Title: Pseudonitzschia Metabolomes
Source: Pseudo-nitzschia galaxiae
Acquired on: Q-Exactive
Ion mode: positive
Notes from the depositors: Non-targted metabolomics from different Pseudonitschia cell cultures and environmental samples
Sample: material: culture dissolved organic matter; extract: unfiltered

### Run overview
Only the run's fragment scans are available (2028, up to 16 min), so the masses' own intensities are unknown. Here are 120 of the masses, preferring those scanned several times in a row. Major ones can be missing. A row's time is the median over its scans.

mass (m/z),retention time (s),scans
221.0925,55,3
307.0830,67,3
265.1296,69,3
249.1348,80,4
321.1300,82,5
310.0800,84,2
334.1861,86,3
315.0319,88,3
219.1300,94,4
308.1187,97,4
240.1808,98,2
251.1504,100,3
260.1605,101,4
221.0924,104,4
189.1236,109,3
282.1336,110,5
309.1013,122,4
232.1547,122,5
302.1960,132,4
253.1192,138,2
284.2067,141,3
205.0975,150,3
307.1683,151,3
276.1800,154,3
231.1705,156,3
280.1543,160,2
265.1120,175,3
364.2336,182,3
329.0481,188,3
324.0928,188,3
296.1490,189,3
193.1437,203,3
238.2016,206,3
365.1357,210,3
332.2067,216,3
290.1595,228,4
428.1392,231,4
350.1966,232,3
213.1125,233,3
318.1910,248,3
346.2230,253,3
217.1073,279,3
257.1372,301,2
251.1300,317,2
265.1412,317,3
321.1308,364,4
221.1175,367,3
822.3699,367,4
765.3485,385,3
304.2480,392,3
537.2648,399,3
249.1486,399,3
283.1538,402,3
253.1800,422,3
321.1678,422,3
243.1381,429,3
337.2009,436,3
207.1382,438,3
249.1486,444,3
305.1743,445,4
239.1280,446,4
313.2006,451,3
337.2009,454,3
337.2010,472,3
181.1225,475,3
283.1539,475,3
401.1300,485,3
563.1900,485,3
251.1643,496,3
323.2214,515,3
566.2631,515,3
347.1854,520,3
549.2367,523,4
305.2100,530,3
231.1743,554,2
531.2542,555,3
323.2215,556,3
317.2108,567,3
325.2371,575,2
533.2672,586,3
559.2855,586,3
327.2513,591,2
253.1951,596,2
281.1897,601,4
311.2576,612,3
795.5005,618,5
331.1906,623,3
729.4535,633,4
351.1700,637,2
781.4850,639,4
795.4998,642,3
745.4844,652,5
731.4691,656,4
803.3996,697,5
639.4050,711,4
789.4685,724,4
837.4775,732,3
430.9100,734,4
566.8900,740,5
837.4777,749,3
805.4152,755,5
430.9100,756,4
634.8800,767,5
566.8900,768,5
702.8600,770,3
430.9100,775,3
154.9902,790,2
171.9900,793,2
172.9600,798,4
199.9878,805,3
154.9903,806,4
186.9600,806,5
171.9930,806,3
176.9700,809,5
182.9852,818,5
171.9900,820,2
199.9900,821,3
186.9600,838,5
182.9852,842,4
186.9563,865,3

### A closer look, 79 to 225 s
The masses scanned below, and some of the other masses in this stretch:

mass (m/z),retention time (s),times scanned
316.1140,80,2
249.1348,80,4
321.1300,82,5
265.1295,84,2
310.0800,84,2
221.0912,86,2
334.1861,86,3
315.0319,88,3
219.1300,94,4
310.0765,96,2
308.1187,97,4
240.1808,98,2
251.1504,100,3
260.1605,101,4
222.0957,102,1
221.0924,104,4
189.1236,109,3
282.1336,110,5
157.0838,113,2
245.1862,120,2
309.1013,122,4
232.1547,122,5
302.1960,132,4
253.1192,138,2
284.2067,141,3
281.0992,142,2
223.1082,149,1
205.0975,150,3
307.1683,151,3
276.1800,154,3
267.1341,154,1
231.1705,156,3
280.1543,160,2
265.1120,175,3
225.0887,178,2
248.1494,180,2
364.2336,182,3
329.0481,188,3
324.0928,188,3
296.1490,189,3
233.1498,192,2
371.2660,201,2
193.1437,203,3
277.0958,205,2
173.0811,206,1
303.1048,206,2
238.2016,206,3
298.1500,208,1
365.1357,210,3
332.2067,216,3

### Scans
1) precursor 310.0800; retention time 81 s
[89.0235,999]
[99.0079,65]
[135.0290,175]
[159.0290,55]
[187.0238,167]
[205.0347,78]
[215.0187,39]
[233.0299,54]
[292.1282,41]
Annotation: Fragments with one fitting formula: 159.0290 C6H7O5+, 99.0079 C4H3O3+, 89.0235 C3H5O3+. Ranked ion formulas (unconfirmed): C9H17N3O7P+ 0.30.

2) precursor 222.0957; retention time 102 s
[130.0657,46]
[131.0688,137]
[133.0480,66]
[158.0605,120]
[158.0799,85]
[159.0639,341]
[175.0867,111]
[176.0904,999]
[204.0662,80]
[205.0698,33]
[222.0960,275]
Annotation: The ion is C11H13N2O3+. The selected precursor is its M+1 isotope peak.

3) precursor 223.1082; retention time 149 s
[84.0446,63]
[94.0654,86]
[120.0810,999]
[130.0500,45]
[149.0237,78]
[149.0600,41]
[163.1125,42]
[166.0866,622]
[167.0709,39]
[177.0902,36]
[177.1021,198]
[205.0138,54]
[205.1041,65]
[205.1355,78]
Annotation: [M+H]+ of C11H14N2O3; a weak lead is Glycyl-phenylalanine, NCC(=O)NC(Cc1ccccc1)C(=O)O or something close to it.
Ranked candidates for C11H14N2O3 [M+H]+: Glycyl-phenylalanine, NCC(=O)NC(Cc1ccccc1)C(=O)O 0.38; something else 0.62
Peak formulas, by exact mass: 84.0446 = C4H6NO+ loss of C7H9NO2; 94.0654 = C6H8N+ loss of C5H7NO3; 120.0810 = C8H10N+ loss of C3H5NO3; 130.0500 = C5H8NO3+ loss of C6H7N; 149.0237 = C8H5O3+ loss of C3H10N2; 149.0600 = C9H9O2+ loss of C2H6N2O; 166.0866 = C9H12NO2+ loss of C2H3NO; 177.1021 = C10H13N2O+ loss of CH2O2

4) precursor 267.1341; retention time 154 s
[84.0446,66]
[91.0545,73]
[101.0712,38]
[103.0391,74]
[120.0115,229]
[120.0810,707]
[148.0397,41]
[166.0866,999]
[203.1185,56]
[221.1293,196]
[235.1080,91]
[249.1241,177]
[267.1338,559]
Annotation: Likely H-Thr-Phe-OH, CC(O)C(N)C(=O)NC(Cc1ccccc1)C(=O)O or a close isomer (C13H18N2O4, [M+H]+).
Peak formulas, by exact mass: 84.0446 = C4H6NO+ loss of C9H13NO3; 91.0545 = C7H7+ loss of C6H12N2O4; 103.0391 = C4H7O3+ loss of C9H12N2O; 120.0810 = C8H10N+ loss of C5H9NO4; 148.0397 = C8H6NO2+ loss of C5H13NO2; 166.0866 = C9H12NO2+ loss of C4H7NO2; 203.1185 = C12H15N2O+ loss of CH2O2 + H2O; 221.1293 = C12H17N2O2+ loss of CH2O2; 235.1080 = C12H15N2O3+ loss of CH4O; 249.1241 = C13H17N2O3+ loss of H2O; 267.1338 = C13H19N2O4+ precursor

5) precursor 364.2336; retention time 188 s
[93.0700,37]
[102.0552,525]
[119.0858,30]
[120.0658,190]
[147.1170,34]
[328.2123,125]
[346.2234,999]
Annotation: Best ion formula, uncertain: C17H34NO7+.
Peak formulas, by exact mass: 102.0552 = C4H8NO2+; 120.0658 = C4H10NO3+; 328.2123 = C17H30NO5+ loss of 2 H2O; 346.2234 = C17H32NO6+ loss of H2O

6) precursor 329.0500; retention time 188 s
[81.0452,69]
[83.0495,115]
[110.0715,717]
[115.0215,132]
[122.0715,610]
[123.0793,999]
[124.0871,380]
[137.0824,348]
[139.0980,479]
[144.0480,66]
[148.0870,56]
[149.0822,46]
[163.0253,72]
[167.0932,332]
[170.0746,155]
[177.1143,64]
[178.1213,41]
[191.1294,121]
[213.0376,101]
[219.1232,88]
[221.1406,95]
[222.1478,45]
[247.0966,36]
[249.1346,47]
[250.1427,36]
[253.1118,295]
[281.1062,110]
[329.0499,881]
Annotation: Fragments with one fitting formula: 124.0871 C6H10N3+, 122.0715 C6H8N3+, 110.0715 C5H8N3+, 83.0495 C5H7O+, 81.0452 C4H5N2+.

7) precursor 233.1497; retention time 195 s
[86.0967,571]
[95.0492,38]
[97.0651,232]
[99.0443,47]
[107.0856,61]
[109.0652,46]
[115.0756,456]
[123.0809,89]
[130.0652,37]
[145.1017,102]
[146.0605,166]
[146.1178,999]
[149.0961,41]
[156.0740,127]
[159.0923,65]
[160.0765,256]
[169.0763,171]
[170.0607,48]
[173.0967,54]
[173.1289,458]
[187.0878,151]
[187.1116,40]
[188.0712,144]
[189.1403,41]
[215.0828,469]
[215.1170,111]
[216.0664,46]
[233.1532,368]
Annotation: Ion C10H21N2O4+, likely [M+H]+ of C10H20N2O4; structure open.
Peak formulas, by exact mass: 86.0967 = C5H12N+ loss of C5H9NO4; 97.0651 = C6H9O+ loss of C4H12N2O3; 99.0443 = C5H7O2+ loss of C5H14N2O2; 107.0856 = C8H11+; 109.0652 = C7H9O+; 115.0756 = C6H11O2+ loss of C4H10N2O2; 123.0809 = C8H11O+; 146.1178 = C7H16NO2+ loss of C3H5NO2; 173.1289 = C8H17N2O2+ loss of C2H4O2

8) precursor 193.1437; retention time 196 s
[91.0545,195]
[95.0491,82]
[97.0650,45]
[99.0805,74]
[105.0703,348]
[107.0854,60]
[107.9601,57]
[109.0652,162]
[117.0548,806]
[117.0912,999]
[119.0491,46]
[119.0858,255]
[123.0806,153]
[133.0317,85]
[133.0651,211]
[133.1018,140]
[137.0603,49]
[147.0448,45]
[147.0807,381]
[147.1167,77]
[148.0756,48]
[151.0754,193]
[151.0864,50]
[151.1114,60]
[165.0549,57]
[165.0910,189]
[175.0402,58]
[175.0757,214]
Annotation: Ion C9H21O4+, likely [M+H]+ of C9H20O4; structure open.

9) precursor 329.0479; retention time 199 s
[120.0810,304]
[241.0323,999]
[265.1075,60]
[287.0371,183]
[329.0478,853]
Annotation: Losses from the precursor: C2H2O to 287.0371. Fragments with one fitting formula: 120.0810 C8H10N+.

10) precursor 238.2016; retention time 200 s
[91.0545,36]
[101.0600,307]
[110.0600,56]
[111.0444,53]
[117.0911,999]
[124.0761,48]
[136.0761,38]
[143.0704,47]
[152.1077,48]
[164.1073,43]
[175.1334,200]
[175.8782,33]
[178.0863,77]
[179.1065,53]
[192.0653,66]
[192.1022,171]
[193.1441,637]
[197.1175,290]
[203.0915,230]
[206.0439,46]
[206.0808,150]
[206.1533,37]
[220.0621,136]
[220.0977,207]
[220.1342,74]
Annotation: Ion C11H28NO4+, likely [M+NH4]+ of C11H24O4; structure open.
Peak formulas, by exact mass: 101.0600 = C5H9O2+; 117.0911 = C6H13O2+; 175.1334 = C9H19O3+; 193.1441 = C9H21O4+ loss of C2H7N

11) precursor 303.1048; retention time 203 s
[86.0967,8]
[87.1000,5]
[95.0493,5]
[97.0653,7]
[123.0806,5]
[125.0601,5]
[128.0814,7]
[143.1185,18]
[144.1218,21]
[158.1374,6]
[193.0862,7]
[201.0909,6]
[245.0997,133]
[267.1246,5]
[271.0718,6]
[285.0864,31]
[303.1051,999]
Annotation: Best ion formula, uncertain: C11H20NaO8+. A better scan would help confirm this.
Peak formulas, by exact mass: 97.0653 = C6H9O+; 245.0997 = C9H18NaO6+ loss of C2H2O2; 303.1051 = C11H20NaO8+ precursor

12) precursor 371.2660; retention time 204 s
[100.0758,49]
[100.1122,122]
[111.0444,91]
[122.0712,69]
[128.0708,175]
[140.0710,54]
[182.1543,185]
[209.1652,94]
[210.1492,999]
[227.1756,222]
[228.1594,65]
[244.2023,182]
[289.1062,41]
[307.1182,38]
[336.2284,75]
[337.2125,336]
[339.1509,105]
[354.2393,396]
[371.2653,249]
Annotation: [M+H]+ of C18H34N4O4, probably N'-[6-[(6-amino-6-oxohexanoyl)amino]hexyl]hexanediamide, NC(=O)CCCCC(=O)NCCCCCCNC(=O)CCCCC(N)=O.
Ranked candidates for C18H34N4O4 [M+H]+: N'-[6-[(6-amino-6-oxohexanoyl)amino]hexyl]hexanediamide, NC(=O)CCCCC(=O)NCCCCCCNC(=O)CCCCC(N)=O 0.75; something else 0.25
Peak formulas, by exact mass: 100.0758 = C5H10NO+ (piece *CCCCC(N)=O); 100.1122 = C6H14N+; 111.0444 = C6H7O2+; 122.0712 = C6H8N3+; 128.0708 = C6H10NO2+ (piece *C(=O)CCCCC(N)=O); 140.0710 = C7H10NO2+; 182.1543 = C11H20NO+ loss of C7H15N3O3; 209.1652 = C12H21N2O+ loss of C6H14N2O3; 210.1492 = C12H20NO2+ loss of C6H15N3O2; 227.1756 = C12H23N2O2+ (piece *CCCCCCNC(=O)CCCCC(N)=O); 228.1594 = C12H22NO3+ loss of C6H13N3O; 244.2023 = C12H26N3O2+ (piece *NCCCCCCNC(=O)CCCCC(N)=O); 336.2284 = C18H30N3O3+ loss of H2O + NH3; 354.2393 = C18H32N3O4+ loss of NH3; 371.2653 = C18H35N4O4+ precursor

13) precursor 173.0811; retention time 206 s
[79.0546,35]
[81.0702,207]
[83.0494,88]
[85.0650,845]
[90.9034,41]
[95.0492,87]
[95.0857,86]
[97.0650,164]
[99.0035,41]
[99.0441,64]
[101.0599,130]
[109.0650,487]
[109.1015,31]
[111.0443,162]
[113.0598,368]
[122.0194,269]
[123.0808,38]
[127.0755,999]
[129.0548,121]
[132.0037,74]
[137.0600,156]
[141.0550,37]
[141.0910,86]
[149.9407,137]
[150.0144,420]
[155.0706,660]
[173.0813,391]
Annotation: Ion C8H13O4+, likely [M+H]+ of C8H12O4; structure open.
Peak formulas, by exact mass: 81.0702 = C6H9+ loss of C2H4O4; 83.0494 = C5H7O+ loss of C3H6O3; 85.0650 = C5H9O+ loss of C3H4O3; 95.0492 = C6H7O+ loss of C2H6O3; 95.0857 = C7H11+ loss of CH2O4; 97.0650 = C6H9O+ loss of C2H4O3; 99.0441 = C5H7O2+ loss of C3H6O2; 101.0599 = C5H9O2+ loss of C3H4O2; 109.0650 = C7H9O+ loss of CH2O2 + H2O; 111.0443 = C6H7O2+ loss of C2H6O2; 113.0598 = C6H9O2+ loss of C2H4O2; 127.0755 = C7H11O2+ loss of CH2O2; 129.0548 = C6H9O3+ loss of C2H4O; 137.0600 = C8H9O2+ loss of 2 H2O; 155.0706 = C8H11O3+ loss of H2O; 173.0813 = C8H13O4+ precursor

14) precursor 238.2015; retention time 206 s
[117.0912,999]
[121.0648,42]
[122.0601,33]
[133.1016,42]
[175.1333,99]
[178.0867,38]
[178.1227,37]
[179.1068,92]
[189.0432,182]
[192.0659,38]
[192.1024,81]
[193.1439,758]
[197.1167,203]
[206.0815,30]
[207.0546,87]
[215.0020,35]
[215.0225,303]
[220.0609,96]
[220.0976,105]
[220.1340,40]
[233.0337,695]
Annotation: Best ion formula, uncertain: C11H28NO4+.
Peak formulas, by exact mass: 117.0912 = C6H13O2+; 175.1333 = C9H19O3+; 193.1439 = C9H21O4+ loss of C2H7N

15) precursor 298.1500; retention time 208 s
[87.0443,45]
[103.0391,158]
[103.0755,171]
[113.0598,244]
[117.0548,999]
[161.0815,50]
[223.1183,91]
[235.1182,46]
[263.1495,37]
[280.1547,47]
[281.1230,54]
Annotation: [M+NH4]+ of C11H20O8; best candidate, uncertain: COC(=O)COCCOCCOCCOCC(=O)O.
Ranked candidates for C11H20O8 [M+NH4]+: COC(=O)COCCOCCOCCOCC(=O)O 0.56; something else 0.44
Peak formulas, by exact mass: 87.0443 = C4H7O2+; 103.0391 = C4H7O3+ loss of C7H17NO5; 103.0755 = C5H11O2+ loss of C6H13NO6; 113.0598 = C6H9O2+; 117.0548 = C5H9O3+ loss of C6H15NO5; 161.0815 = C7H13O4+ loss of C4H11NO4; 223.1183 = C9H19O6+ loss of C2H5NO2; 235.1182 = C10H19O6+ loss of CH5NO2; 281.1230 = C11H21O8+ loss of NH3

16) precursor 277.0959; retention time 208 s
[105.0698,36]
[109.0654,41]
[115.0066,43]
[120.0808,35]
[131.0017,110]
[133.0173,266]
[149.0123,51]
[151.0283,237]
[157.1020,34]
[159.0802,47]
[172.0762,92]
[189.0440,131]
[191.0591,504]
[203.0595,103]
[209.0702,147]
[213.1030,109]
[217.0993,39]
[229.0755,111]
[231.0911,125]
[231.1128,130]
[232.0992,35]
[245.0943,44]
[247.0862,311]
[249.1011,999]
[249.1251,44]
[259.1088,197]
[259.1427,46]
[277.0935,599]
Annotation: Probably not a sample metabolite as such: calcium adduct ion, CaC10H21O6+.

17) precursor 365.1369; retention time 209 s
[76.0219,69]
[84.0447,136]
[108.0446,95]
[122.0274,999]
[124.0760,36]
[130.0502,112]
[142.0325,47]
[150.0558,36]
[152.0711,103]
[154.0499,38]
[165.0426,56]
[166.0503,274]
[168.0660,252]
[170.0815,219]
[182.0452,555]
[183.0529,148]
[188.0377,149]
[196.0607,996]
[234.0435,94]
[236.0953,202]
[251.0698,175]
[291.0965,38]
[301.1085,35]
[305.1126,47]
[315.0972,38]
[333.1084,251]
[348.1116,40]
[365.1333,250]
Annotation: Losses from the precursor: C5H7NO3 to 236.0953. Fragments with one fitting formula: 170.0815 C8H12NO3+, 168.0660 C8H10NO3+, 152.0711 C8H10NO2+, 130.0502 C5H8NO3+, 108.0446 C6H6NO+, 84.0447 C4H6NO+. Ranked ion formulas (unconfirmed): C14H25N2O7S+ 0.37.

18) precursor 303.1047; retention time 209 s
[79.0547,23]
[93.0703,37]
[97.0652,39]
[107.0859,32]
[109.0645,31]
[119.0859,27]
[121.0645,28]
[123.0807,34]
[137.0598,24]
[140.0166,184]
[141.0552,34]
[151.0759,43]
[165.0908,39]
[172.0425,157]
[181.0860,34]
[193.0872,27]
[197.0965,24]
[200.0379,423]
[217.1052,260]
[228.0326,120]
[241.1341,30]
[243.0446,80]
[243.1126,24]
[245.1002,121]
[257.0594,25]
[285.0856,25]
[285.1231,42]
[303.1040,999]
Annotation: Elutes with scan 15, and together they fit one molecule, C11H20O8, as [M+NH4]+ there and [M+Na]+ here. The ion is then C11H20NaO8+.

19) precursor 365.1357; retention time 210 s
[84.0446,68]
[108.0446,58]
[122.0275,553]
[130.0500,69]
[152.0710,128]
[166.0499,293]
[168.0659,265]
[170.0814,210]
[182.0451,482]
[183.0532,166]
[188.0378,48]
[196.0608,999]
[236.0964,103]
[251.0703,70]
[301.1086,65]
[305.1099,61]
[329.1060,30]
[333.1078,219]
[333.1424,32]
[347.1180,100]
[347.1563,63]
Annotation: Fragments with one fitting formula: 170.0814 C8H12NO3+, 168.0659 C8H10NO3+, 152.0710 C8H10NO2+, 130.0500 C5H8NO3+, 108.0446 C6H6NO+, 84.0446 C4H6NO+.

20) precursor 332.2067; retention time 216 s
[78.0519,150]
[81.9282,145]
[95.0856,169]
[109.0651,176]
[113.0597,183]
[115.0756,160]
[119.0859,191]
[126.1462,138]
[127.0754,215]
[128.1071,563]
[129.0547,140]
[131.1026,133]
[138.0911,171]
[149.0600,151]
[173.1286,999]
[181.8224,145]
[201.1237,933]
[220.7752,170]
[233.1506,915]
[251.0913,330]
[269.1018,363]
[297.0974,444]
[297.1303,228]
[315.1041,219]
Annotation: Best ion formula, uncertain: C16H30NO6+. A better scan would help confirm this.

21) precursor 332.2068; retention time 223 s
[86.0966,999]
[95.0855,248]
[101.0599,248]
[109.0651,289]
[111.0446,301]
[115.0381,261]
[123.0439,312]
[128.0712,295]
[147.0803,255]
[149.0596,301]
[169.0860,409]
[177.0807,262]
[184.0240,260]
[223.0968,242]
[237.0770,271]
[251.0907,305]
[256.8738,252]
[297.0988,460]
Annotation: Best ion formula, uncertain: C16H30NO6+. A better scan would help confirm this.
Peak formulas, by exact mass: 86.0966 = C5H12N+; 95.0855 = C7H11+; 101.0599 = C5H9O2+; 109.0651 = C7H9O+; 111.0446 = C6H7O2+; 115.0381 = C5H7O3+; 123.0439 = C7H7O2+; 128.0712 = C6H10NO2+; 147.0803 = C10H11O+; 149.0596 = C9H9O2+; 169.0860 = C9H13O3+ loss of C7H17NO3

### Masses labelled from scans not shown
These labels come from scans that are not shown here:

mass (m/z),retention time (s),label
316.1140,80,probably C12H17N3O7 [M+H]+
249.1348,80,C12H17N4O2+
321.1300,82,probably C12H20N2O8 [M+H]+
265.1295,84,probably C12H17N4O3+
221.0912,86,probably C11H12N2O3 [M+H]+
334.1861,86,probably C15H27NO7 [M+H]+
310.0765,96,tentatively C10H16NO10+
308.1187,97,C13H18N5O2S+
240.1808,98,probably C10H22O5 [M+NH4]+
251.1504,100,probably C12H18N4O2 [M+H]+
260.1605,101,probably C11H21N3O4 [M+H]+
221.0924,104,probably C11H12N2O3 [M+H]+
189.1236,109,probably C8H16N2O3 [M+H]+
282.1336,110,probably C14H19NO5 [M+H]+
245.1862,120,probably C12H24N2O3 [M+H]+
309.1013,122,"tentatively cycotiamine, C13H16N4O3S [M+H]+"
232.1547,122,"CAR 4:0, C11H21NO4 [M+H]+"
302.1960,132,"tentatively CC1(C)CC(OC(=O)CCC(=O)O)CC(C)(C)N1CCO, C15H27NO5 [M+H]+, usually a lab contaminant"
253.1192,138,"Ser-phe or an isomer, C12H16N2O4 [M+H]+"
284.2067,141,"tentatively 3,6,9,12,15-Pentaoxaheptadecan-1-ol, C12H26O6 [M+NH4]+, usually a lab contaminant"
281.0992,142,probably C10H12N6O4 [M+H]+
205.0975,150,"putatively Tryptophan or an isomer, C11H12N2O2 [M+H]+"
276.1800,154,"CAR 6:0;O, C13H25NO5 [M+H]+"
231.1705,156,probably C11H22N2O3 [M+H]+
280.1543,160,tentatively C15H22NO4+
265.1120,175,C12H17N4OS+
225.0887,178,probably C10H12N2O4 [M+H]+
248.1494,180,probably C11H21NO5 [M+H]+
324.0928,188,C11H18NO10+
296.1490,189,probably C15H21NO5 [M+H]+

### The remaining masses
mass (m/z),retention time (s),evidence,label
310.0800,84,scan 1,unlabelled
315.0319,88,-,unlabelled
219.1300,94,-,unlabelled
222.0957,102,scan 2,perhaps an isotope peak of C11H13N2O3+
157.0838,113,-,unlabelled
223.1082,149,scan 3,"tentatively Glycyl-phenylalanine or an isomer, C11H14N2O3 [M+H]+"
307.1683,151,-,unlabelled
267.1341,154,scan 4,"likely H-Thr-Phe-OH or an isomer, C13H18N2O4 [M+H]+"
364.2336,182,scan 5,tentatively C17H34NO7+
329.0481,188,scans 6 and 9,unlabelled
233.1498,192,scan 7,probably C10H20N2O4 [M+H]+
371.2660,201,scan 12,"likely N'-[6-[(6-amino-6-oxohexanoyl)amino]hexyl]hexanediamide, C18H34N4O4 [M+H]+, usually a lab contaminant"
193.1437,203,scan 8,probably C9H20O4 [M+H]+
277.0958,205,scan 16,probably a calcium adduct ion
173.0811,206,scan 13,probably C8H12O4 [M+H]+
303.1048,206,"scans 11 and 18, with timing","probably [M+Na]+ of the molecule that gives 298.1500 (tentatively COC(=O)COCCOCCOCCOCC(=O)O), usually a lab contaminant"
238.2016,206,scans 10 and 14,probably C11H24O4 [M+NH4]+
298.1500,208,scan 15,"tentatively COC(=O)COCCOCCOCCOCC(=O)O, C11H20O8 [M+NH4]+, usually a lab contaminant"
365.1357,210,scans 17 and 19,unlabelled
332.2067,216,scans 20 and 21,tentatively C16H30NO6+

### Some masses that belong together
- At 208 s, 2 masses probably come from one molecule, tentatively COC(=O)COCCOCCOCCOCC(=O)O (C11H20O8), usually a lab contaminant: 298.1500 [M+NH4]+ and 303.1048 [M+Na]+.